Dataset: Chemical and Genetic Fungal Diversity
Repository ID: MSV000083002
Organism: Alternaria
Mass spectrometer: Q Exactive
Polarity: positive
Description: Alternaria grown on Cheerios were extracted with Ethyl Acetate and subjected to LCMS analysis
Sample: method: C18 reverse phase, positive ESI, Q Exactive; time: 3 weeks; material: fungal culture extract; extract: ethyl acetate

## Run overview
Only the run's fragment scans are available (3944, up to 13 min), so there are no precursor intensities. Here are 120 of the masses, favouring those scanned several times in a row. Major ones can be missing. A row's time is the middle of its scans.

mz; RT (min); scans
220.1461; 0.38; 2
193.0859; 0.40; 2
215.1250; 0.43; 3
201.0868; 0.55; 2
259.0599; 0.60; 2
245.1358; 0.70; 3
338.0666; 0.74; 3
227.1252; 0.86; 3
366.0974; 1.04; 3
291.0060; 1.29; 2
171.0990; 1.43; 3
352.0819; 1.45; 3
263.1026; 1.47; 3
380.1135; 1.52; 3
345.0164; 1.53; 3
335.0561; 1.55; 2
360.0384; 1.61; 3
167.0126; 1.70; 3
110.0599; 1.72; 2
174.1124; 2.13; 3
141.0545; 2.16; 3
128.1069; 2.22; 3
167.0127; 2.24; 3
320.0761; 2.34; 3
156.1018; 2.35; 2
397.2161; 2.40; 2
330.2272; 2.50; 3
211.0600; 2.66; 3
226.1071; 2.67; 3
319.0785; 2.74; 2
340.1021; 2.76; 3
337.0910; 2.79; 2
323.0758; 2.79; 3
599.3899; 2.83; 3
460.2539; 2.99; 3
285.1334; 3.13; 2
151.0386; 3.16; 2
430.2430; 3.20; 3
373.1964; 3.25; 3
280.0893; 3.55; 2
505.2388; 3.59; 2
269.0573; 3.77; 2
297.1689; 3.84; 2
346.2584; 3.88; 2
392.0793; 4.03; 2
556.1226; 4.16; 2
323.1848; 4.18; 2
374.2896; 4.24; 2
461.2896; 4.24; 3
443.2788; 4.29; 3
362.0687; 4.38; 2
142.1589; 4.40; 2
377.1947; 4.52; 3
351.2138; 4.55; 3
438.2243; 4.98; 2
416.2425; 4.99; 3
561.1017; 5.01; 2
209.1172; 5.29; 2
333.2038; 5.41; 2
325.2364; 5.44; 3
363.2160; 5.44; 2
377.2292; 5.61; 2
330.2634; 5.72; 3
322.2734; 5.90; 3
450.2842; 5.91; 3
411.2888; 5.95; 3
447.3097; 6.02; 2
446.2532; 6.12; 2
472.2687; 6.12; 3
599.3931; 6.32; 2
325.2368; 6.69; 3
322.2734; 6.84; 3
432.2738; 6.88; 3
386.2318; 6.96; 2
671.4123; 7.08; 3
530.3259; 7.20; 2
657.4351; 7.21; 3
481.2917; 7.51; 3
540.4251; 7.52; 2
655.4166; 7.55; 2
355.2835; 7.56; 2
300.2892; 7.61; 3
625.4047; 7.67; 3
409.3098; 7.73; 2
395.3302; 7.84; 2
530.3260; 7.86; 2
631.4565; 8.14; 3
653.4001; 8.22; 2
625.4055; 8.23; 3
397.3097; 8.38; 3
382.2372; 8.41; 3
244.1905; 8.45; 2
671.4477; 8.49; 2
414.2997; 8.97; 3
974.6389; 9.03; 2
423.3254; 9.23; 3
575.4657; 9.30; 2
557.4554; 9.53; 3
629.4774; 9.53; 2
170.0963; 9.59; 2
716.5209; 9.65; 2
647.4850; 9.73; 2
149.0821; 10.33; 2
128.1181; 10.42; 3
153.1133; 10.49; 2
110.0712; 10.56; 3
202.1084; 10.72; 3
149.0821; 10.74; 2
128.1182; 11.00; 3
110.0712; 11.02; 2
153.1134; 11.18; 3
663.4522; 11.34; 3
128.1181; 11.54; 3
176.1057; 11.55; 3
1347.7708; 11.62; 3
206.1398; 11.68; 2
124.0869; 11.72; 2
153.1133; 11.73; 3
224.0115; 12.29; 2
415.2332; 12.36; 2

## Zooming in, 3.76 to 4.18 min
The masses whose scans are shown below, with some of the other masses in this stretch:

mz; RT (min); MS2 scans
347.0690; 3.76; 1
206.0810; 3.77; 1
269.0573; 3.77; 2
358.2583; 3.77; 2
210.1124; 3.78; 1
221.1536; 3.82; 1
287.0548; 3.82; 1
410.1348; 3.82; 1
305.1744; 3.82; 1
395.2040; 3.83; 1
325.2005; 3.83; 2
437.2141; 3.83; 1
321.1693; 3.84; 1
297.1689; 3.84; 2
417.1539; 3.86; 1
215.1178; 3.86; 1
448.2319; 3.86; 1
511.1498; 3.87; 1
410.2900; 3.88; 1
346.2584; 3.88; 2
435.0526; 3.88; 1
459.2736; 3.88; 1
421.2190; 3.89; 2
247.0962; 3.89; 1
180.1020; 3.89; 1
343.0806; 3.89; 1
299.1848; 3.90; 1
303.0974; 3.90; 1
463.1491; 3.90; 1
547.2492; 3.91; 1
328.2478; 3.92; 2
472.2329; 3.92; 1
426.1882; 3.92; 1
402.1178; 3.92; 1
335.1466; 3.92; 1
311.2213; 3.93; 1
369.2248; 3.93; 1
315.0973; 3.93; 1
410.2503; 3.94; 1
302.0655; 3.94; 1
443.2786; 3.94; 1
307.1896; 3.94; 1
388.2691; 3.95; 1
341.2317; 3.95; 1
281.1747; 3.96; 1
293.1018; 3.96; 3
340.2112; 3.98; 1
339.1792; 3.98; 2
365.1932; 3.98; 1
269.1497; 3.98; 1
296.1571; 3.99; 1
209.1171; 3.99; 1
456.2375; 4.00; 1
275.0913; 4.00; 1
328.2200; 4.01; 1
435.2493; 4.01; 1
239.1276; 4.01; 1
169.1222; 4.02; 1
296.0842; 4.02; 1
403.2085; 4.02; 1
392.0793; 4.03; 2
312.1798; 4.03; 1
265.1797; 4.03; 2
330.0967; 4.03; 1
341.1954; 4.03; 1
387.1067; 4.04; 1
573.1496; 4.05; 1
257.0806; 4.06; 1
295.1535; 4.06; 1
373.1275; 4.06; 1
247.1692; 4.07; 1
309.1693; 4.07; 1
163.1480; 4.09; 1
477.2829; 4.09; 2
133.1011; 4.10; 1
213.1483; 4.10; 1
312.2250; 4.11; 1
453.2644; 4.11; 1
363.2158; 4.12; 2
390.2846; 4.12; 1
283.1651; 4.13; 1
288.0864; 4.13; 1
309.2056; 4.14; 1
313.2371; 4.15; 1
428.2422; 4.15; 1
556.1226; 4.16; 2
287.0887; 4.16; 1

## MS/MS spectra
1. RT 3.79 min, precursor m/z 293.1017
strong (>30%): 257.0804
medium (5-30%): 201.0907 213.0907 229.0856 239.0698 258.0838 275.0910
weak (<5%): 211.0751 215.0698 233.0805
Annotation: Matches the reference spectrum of Altenuene. Formula C15H16O6, ion [M+H]+, structure COc1cc(O)c2c(c1)C1=CC(O)C(O)CC1(C)OC2=O.
Assigned peaks: m/z 275.0910 C15H15O5+ (loss of H2O); m/z 257.0804 C15H13O4+ (loss of 2 H2O); m/z 239.0698 C15H11O3+ (loss of 3 H2O); m/z 229.0856 C14H13O3+ (loss of CH2O2 + H2O); m/z 215.0698 C13H11O3+ (loss of C2H6O3); m/z 213.0907 C14H13O2+ (loss of CH4O4); m/z 211.0751 C14H11O2+; m/z 201.0907 C13H13O2+ (loss of C2H4O4)

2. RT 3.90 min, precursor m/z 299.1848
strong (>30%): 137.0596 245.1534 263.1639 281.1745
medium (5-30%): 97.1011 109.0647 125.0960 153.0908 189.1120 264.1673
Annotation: Ion formula C16H27O5+; adduct and structure open. (p = 0.99).
Assigned peaks: m/z 281.1745 C16H25O4+ (loss of H2O); m/z 263.1639 C16H23O3+ (loss of 2 H2O); m/z 245.1534 C16H21O2+ (loss of 3 H2O); m/z 189.1120 C9H17O4+; m/z 153.0908 C9H13O2+; m/z 137.0596 C8H9O2+; m/z 125.0960 C8H13O+; m/z 109.0647 C7H9O+; m/z 97.1011 C7H13+

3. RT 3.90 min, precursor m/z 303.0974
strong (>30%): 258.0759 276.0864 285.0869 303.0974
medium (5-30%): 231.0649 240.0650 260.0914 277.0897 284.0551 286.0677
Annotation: Tentative composition C15H15N2O5+. (p = 0.89).
Assigned peaks: m/z 303.0974 C15H15N2O5+ precursor; m/z 285.0869 C15H13N2O4+ (loss of H2O); m/z 276.0864 C14H14NO5+ (loss of HCN); m/z 260.0914 C14H14NO4+ (loss of HNCO); m/z 258.0759 C14H12NO4+ (loss of CH3NO); m/z 240.0650 C14H10NO3+ (loss of CH5NO2); m/z 231.0649 C13H11O4+ (loss of C2H4N2O)

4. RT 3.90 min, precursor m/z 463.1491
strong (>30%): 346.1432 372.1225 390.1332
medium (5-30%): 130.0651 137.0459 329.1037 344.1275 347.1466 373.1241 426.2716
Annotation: C25H23N2O7+; most likely C25H22N2O7 as [M+H]+. No structure assigned. (p = 0.75).
Assigned peaks: m/z 390.1332 C23H20NO5+ (loss of C2H3NO2); m/z 372.1225 C23H18NO4+ (loss of C2H5NO3); m/z 346.1432 C22H20NO3+; m/z 344.1275 C22H18NO3+; m/z 130.0651 C9H8N+

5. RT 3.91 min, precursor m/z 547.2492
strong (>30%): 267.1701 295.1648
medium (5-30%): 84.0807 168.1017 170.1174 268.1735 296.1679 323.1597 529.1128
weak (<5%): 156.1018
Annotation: Candidate ion formulas, none certain: C24H39N2O12+ 0.83; C25H43N2O7S2+ 0.14. Assuming C24H39N2O12+: fragment formulas: 323.1597 C16H23N2O5+, 295.1648 C15H23N2O4+, 267.1701 C14H23N2O3+, 170.1174 C9H16NO2+, 168.1017 C9H14NO2+, 156.1018 C8H14NO2+, 84.0807 C5H10N+.

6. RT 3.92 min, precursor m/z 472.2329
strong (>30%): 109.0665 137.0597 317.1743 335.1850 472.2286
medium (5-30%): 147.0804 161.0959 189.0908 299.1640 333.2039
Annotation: Fragments with one fitting formula: 137.0597 C8H9O2+.

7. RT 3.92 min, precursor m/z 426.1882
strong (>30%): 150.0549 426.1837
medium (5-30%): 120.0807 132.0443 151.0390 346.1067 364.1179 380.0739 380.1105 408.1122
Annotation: Fragments with one fitting formula: 120.0807 C8H10N+.

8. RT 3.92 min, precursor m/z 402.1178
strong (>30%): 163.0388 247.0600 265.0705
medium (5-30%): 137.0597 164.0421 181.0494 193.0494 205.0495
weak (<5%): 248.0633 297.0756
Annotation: Tentative composition C20H20NO8+. (p = 0.68).
Assigned peaks: m/z 297.0756 C17H13O5+; m/z 265.0705 C13H13O6+; m/z 247.0600 C13H11O5+; m/z 205.0495 C11H9O4+; m/z 193.0494 C10H9O4+; m/z 181.0494 C9H9O4+; m/z 163.0388 C9H7O3+; m/z 137.0597 C8H9O2+

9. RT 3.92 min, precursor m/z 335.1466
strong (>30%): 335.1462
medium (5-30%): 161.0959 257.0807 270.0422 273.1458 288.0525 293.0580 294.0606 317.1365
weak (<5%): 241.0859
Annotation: Precursor loses H2O to 317.1365.

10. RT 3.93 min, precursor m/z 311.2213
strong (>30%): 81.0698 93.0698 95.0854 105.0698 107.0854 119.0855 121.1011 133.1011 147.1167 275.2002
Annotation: Ion formula C18H31O4+; adduct and structure open. (p = 1.00).
Assigned peaks: m/z 275.2002 C18H27O2+ (loss of 2 H2O); m/z 147.1167 C11H15+; m/z 133.1011 C10H13+; m/z 119.0855 C9H11+; m/z 107.0854 C8H11+; m/z 105.0698 C8H9+; m/z 95.0854 C7H11+; m/z 93.0698 C7H9+; m/z 81.0698 C6H9+

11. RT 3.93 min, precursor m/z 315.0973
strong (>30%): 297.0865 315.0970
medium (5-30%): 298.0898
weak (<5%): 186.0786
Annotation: Tentative composition C16H15N2O5+. (p = 0.66).
Assigned peaks: m/z 315.0970 C16H15N2O5+ precursor; m/z 297.0865 C16H13N2O4+ (loss of H2O)

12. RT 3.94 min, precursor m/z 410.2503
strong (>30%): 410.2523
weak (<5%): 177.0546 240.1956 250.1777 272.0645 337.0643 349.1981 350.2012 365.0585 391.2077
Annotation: Tentative composition C20H37NNaO6+. A better scan would help confirm this.

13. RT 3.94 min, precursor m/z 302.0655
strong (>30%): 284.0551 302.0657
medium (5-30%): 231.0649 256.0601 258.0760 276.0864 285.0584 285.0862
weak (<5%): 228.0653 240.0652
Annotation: C15H12NO6+; most likely C15H11NO6 as [M+H]+. No structure assigned. (p = 0.95).
Assigned peaks: m/z 302.0657 C15H12NO6+ precursor; m/z 284.0551 C15H10NO5+ (loss of H2O); m/z 258.0760 C14H12NO4+ (loss of CO2); m/z 256.0601 C14H10NO4+ (loss of CH2O2); m/z 231.0649 C13H11O4+ (loss of C2HNO2); m/z 228.0653 C13H10NO3+ (loss of C2H2O3)

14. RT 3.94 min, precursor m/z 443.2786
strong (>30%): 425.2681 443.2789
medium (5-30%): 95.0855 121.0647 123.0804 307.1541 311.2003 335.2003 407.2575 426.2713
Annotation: Ion formula C27H39O5+; adduct and structure open. (p = 1.00).
Assigned peaks: m/z 443.2789 C27H39O5+ precursor; m/z 425.2681 C27H37O4+ (loss of H2O); m/z 407.2575 C27H35O3+ (loss of 2 H2O); m/z 311.2003 C21H27O2+; m/z 307.1541 C17H23O5+; m/z 123.0804 C8H11O+; m/z 121.0647 C8H9O+; m/z 95.0855 C7H11+

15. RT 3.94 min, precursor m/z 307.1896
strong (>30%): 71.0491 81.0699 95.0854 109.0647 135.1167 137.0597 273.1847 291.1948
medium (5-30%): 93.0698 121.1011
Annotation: Ion formula C18H27O4+; adduct and structure open. (p = 0.99).
Assigned peaks: m/z 137.0597 C8H9O2+; m/z 135.1167 C10H15+; m/z 109.0647 C7H9O+; m/z 95.0854 C7H11+; m/z 93.0698 C7H9+; m/z 81.0699 C6H9+; m/z 71.0491 C4H7O+

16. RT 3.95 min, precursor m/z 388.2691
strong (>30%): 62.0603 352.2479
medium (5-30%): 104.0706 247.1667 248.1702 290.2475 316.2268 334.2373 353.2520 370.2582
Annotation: C20H38NO6+; most likely C20H37NO6 as [M+H]+. No structure assigned. (p = 0.85).
Assigned peaks: m/z 370.2582 C20H36NO5+ (loss of H2O); m/z 352.2479 C20H34NO4+ (loss of 2 H2O); m/z 334.2373 C20H32NO3+ (loss of 3 H2O); m/z 316.2268 C20H30NO2+; m/z 290.2475 C19H32NO+; m/z 104.0706 C4H10NO2+; m/z 62.0603 C2H8NO+

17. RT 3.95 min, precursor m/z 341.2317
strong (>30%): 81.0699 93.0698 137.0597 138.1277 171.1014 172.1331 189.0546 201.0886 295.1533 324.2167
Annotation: Tentative composition C19H33O5+. (p = 0.82).
Assigned peaks: m/z 171.1014 C9H15O3+; m/z 137.0597 C8H9O2+; m/z 93.0698 C7H9+; m/z 81.0699 C6H9+

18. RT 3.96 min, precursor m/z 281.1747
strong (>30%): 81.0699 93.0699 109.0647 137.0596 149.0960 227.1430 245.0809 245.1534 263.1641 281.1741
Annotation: Ion formula C16H25O4+; adduct and structure open. (p = 1.00).
Assigned peaks: m/z 281.1741 C16H25O4+ precursor; m/z 263.1641 C16H23O3+ (loss of H2O); m/z 245.1534 C16H21O2+ (loss of 2 H2O); m/z 227.1430 C16H19O+ (loss of 3 H2O); m/z 149.0960 C10H13O+; m/z 137.0596 C8H9O2+; m/z 109.0647 C7H9O+; m/z 93.0699 C7H9+; m/z 81.0699 C6H9+

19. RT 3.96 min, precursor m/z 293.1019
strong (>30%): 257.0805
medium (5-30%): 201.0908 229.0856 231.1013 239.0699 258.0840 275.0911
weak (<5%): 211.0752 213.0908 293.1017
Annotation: Putatively Altenuene (C15H16O6, [M+H]+): COc1cc(O)c2c(c1)C1=CC(O)C(O)CC1(C)OC2=O.
Assigned peaks: m/z 293.1017 C15H17O6+ precursor; m/z 275.0911 C15H15O5+ (loss of H2O); m/z 257.0805 C15H13O4+ (loss of 2 H2O); m/z 239.0699 C15H11O3+ (loss of 3 H2O); m/z 231.1013 C14H15O3+ (loss of CH2O3); m/z 229.0856 C14H13O3+ (loss of CH2O2 + H2O); m/z 213.0908 C14H13O2+ (loss of CH4O4); m/z 211.0752 C14H11O2+; m/z 201.0908 C13H13O2+ (loss of C2H4O4)

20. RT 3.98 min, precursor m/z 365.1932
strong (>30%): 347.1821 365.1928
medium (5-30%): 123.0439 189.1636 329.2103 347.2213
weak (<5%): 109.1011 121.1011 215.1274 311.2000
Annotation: C18H30NaO6+; most likely C18H30O6 as [M+Na]+. No structure assigned. (p = 0.95).
Assigned peaks: m/z 365.1928 C18H30NaO6+ precursor; m/z 347.1821 C18H28NaO5+ (loss of H2O); m/z 215.1274 C11H19O4+; m/z 189.1636 C14H21+; m/z 123.0439 C7H7O2+; m/z 109.1011 C8H13+

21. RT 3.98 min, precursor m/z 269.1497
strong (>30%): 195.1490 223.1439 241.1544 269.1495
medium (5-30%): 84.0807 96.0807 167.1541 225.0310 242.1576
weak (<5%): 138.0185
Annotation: Ion formula C13H21N2O4+; adduct and structure open. (p = 0.97).
Assigned peaks: m/z 269.1495 C13H21N2O4+ precursor; m/z 241.1544 C12H21N2O3+ (loss of CO); m/z 223.1439 C12H19N2O2+ (loss of CH2O2); m/z 195.1490 C11H19N2O+ (loss of C2H2O3); m/z 167.1541 C10H19N2+; m/z 138.0185 C6H4NO3+; m/z 96.0807 C6H10N+; m/z 84.0807 C5H10N+

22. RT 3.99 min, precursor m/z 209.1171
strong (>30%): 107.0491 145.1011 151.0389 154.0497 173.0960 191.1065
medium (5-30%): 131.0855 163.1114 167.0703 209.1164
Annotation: Ion formula C12H17O3+; adduct and structure open. (p = 1.00).
Assigned peaks: m/z 209.1164 C12H17O3+ precursor; m/z 191.1065 C12H15O2+ (loss of H2O); m/z 173.0960 C12H13O+ (loss of 2 H2O); m/z 167.0703 C9H11O3+ (loss of C3H6); m/z 163.1114 C11H15O+ (loss of CH2O2); m/z 151.0389 C8H7O3+ (loss of C4H10); m/z 145.1011 C11H13+ (loss of CH2O2 + H2O); m/z 131.0855 C10H11+ (loss of C2H6O3); m/z 107.0491 C7H7O+

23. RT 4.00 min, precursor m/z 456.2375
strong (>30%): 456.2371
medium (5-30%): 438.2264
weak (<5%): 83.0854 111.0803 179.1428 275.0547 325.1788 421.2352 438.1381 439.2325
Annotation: Tentative composition C26H34NO6+. (p = 0.50).
Assigned peaks: m/z 456.2371 C26H34NO6+ precursor; m/z 438.2264 C26H32NO5+ (loss of H2O); m/z 325.1788 C21H25O3+; m/z 275.0547 C14H11O6+; m/z 179.1428 C12H19O+; m/z 111.0803 C7H11O+; m/z 83.0854 C6H11+

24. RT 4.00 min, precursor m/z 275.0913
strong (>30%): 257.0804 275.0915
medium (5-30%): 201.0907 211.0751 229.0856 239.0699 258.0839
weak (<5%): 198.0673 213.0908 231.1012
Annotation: Ion formula C15H15O5+; adduct and structure open. (p = 1.00). Likely class: Benzopyrans.
Assigned peaks: m/z 275.0915 C15H15O5+ precursor; m/z 257.0804 C15H13O4+ (loss of H2O); m/z 239.0699 C15H11O3+ (loss of 2 H2O); m/z 231.1012 C14H15O3+ (loss of CO2); m/z 229.0856 C14H13O3+ (loss of CH2O2); m/z 213.0908 C14H13O2+ (loss of CH2O3); m/z 211.0751 C14H11O2+ (loss of CH2O2 + H2O); m/z 201.0907 C13H13O2+ (loss of C2H2O3)

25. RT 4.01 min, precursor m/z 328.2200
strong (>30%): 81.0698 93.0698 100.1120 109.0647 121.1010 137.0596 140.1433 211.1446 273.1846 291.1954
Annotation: Tentative composition C18H31O5+. What was isolated is the M+1 isotope of that ion. (p = 0.78)

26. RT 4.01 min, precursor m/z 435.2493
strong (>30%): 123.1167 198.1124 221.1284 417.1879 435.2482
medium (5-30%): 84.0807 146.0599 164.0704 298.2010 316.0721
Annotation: C23H35N2O6+; most likely C23H34N2O6 as [M+H]+. No structure assigned. A better scan would help confirm this. (p = 0.83).
Assigned peaks: m/z 435.2482 C23H35N2O6+ precursor; m/z 298.2010 C16H28NO4+; m/z 221.1284 C12H17N2O2+; m/z 198.1124 C10H16NO3+; m/z 164.0704 C9H10NO2+; m/z 146.0599 C9H8NO+; m/z 123.1167 C9H15+; m/z 84.0807 C5H10N+

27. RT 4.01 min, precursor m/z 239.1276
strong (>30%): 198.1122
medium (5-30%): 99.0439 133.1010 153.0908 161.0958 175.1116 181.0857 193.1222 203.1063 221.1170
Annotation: C13H19O4+; most likely C13H18O4 as [M+H]+. No structure assigned. Some main peaks are unassigned, so the spectrum may be mixed.

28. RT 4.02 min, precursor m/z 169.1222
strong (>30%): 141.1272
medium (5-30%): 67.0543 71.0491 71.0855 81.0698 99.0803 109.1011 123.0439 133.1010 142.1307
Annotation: Ion formula C10H17O2+; adduct and structure open. (p = 1.00).
Assigned peaks: m/z 141.1272 C9H17O+ (loss of CO); m/z 133.1010 C10H13+ (loss of 2 H2O); m/z 109.1011 C8H13+ (loss of C2H4O2); m/z 99.0803 C6H11O+ (loss of C4H6O); m/z 81.0698 C6H9+ (loss of C4H8O2); m/z 71.0855 C5H11+ (loss of C5H6O2); m/z 71.0491 C4H7O+ (loss of C6H10O); m/z 67.0543 C5H7+

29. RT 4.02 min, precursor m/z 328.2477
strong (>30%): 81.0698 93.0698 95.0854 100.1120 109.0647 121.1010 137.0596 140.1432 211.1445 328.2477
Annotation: Ion formula C18H34NO4+; adduct and structure open. (p = 0.94).
Assigned peaks: m/z 328.2477 C18H34NO4+ precursor; m/z 140.1432 C9H18N+; m/z 137.0596 C8H9O2+; m/z 109.0647 C7H9O+; m/z 100.1120 C6H14N+; m/z 95.0854 C7H11+; m/z 93.0698 C7H9+; m/z 81.0698 C6H9+

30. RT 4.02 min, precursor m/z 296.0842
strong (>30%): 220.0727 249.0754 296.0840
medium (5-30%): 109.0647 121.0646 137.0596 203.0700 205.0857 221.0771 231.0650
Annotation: C14H15O7+; most likely C14H14O7 as [M+H]+. No structure assigned. What was isolated is the M+1 isotope of that ion. (p = 0.73)

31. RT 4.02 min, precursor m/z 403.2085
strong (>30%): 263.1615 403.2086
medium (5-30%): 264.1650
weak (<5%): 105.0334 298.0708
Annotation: C21H32NaO6+; most likely C21H32O6 as [M+Na]+. No structure assigned. (p = 0.84).
Assigned peaks: m/z 403.2086 C21H32NaO6+ precursor; m/z 263.1615 C14H24NaO3+; m/z 105.0334 C7H5O+
Candidates for C21H32O6 [M+Na]+, with the chance of each: 0.14 Tricycloalterfurene C, CC(=CC1CC2(C)OC3=C(CC2O1)C(=O)CCC3O)CCC(O)C(C)(C)O; 0.13 Tricycloalterfurene D, CC(=CC1CC2(C)OC3=C(CC2O1)C(=O)C(O)CC3)CCC(O)C(C)(C)O; 0.06 CC1CC(=O)C2=C(O1)OC1(C)CCC3(O)C(C)(C)C(O)CC(O)C3(C)C1C2; 0.67 other

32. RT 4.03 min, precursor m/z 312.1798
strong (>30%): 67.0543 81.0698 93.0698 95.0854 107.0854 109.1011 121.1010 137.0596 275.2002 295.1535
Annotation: C16H26NO5+; most likely C16H22O5 as [M+NH4]+. No structure assigned. (p = 0.95).
Assigned peaks: m/z 295.1535 C16H23O5+ (loss of NH3); m/z 137.0596 C8H9O2+; m/z 109.1011 C8H13+; m/z 107.0854 C8H11+; m/z 95.0854 C7H11+; m/z 93.0698 C7H9+; m/z 81.0698 C6H9+; m/z 67.0543 C5H7+

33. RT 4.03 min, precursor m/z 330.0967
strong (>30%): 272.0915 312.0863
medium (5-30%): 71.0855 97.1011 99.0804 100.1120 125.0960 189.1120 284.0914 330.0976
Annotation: C17H16NO6+; most likely C17H15NO6 as [M+H]+. No structure assigned. (p = 0.97).
Assigned peaks: m/z 330.0976 C17H16NO6+ precursor; m/z 312.0863 C17H14NO5+ (loss of H2O); m/z 284.0914 C16H14NO4+ (loss of CH2O2); m/z 272.0915 C15H14NO4+ (loss of C2H2O2)

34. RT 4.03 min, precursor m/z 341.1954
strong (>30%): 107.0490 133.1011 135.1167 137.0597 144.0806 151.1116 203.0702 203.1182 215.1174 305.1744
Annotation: Ion formula C18H29O6+; adduct and structure open. (p = 0.98).
Assigned peaks: m/z 305.1744 C18H25O4+ (loss of 2 H2O); m/z 151.1116 C10H15O+; m/z 137.0597 C8H9O2+; m/z 135.1167 C10H15+; m/z 133.1011 C10H13+; m/z 107.0490 C7H7O+

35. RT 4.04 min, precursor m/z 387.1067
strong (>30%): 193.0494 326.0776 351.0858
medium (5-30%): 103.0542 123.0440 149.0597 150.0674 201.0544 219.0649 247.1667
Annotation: C20H19O8+; most likely C20H18O8 as [M+H]+. No structure assigned. (p = 0.95).
Assigned peaks: m/z 351.0858 C20H15O6+ (loss of 2 H2O); m/z 326.0776 C18H14O6+•; m/z 219.0649 C12H11O4+; m/z 201.0544 C12H9O3+; m/z 193.0494 C10H9O4+; m/z 150.0674 C9H10O2+•; m/z 149.0597 C9H9O2+; m/z 123.0440 C7H7O2+; m/z 103.0542 C8H7+
Candidates for C20H18O8 [M+H]+, with the chance of each: 0.09 DCA-CC, COc1cc(C2Oc3c(OC)cc(C=CC(=O)O)cc3C2C(=O)O)ccc1O; 0.04 COc1cc(C=CC(=O)O)ccc1Oc1cc(C=CC(=O)O)cc(OC)c1O; 0.87 other

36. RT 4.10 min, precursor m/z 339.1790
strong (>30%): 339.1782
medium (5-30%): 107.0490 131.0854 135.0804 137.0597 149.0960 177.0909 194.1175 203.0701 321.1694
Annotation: Ion formula C18H27O6+; adduct and structure open. (p = 0.98).
Assigned peaks: m/z 339.1782 C18H27O6+ precursor; m/z 321.1694 C18H25O5+ (loss of H2O); m/z 177.0909 C11H13O2+; m/z 149.0960 C10H13O+; m/z 137.0597 C8H9O2+; m/z 135.0804 C9H11O+; m/z 131.0854 C10H11+; m/z 107.0490 C7H7O+

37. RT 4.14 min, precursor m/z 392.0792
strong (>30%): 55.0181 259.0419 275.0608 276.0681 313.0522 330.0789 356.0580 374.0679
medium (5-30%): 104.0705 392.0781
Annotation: Reads as metal adduct ion. (p = 0.50)

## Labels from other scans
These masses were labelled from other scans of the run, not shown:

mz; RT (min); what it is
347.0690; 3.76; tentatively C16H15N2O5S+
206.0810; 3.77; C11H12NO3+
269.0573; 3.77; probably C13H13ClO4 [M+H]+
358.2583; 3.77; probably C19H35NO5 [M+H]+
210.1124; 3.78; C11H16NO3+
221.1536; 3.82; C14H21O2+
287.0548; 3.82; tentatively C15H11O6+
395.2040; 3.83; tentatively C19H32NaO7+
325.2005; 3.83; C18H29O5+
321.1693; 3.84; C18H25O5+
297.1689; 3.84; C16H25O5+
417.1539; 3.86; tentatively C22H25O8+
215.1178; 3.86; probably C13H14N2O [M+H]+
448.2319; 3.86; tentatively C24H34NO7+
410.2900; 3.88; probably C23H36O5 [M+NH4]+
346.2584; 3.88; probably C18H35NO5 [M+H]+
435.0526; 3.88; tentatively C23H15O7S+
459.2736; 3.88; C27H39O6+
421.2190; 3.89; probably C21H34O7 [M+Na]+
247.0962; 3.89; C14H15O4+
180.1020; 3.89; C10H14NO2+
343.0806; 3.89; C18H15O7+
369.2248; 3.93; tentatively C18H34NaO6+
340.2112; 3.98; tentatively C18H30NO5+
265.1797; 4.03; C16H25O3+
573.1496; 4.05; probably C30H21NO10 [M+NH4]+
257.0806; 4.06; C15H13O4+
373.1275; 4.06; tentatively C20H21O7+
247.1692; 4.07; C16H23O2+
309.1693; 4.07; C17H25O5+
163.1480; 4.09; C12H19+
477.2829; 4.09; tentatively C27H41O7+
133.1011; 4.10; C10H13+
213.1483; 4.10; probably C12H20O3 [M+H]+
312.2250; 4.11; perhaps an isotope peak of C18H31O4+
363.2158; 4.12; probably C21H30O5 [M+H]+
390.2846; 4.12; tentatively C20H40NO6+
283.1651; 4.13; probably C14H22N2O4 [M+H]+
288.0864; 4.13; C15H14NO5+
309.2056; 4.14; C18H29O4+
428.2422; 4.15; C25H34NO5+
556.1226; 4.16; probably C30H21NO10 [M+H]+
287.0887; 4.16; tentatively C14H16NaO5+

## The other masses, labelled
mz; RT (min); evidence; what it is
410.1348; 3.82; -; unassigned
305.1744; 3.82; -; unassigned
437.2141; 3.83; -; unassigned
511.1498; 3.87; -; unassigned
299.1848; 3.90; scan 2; C16H27O5+
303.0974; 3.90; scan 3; tentatively C15H15N2O5+
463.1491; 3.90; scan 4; probably C25H22N2O7 [M+H]+
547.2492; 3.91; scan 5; unassigned
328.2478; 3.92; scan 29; C18H34NO4+
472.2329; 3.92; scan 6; unassigned
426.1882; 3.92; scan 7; unassigned
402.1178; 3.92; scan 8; tentatively C20H20NO8+
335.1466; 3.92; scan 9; unassigned
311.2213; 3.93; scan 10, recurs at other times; C18H31O4+ (perhaps background, or a peak's tail)
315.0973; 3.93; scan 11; tentatively C16H15N2O5+
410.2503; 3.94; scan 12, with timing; probably [M+Na]+ of the molecule that gives 388.2691 (C20H37NO6)
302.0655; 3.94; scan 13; probably C15H11NO6 [M+H]+
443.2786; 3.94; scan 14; C27H39O5+
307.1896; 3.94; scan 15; C18H27O4+
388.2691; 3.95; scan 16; probably C20H37NO6 [M+H]+
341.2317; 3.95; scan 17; tentatively C19H33O5+
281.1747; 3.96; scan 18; C16H25O4+
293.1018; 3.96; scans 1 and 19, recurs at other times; putatively Altenuene, C15H16O6 [M+H]+ (perhaps background, or a peak's tail)
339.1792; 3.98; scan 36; C18H27O6+
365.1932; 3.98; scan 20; probably C18H30O6 [M+Na]+
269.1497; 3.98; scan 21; C13H21N2O4+
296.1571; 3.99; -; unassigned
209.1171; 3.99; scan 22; C12H17O3+
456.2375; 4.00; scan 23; tentatively C26H34NO6+
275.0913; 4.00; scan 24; C15H15O5+
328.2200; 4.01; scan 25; perhaps an isotope peak of C18H31O5+
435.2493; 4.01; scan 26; probably C23H34N2O6 [M+H]+
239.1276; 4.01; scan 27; probably C13H18O4 [M+H]+ (the spectrum may be mixed)
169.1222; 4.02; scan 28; C10H17O2+
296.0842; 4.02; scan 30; perhaps an isotope peak of C14H15O7+
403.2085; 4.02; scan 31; probably C21H32O6 [M+Na]+
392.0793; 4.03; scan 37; probably a metal adduct ion
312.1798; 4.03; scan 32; probably C16H22O5 [M+NH4]+
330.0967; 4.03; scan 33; probably C17H15NO6 [M+H]+
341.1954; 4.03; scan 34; C18H29O6+
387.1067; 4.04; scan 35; probably C20H18O8 [M+H]+
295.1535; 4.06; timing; probably [M+H]+ of the molecule that gives 312.1798 (C16H22O5)
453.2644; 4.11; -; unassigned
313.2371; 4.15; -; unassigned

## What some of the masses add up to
- At 3.95 min, 2 masses probably come from one molecule, C20H37NO6: 388.2691 [M+H]+ and 410.2503 [M+Na]+.
- At 4.03 min, 2 masses probably come from one molecule, C16H22O5: 312.1798 [M+NH4]+ and 295.1535 [M+H]+.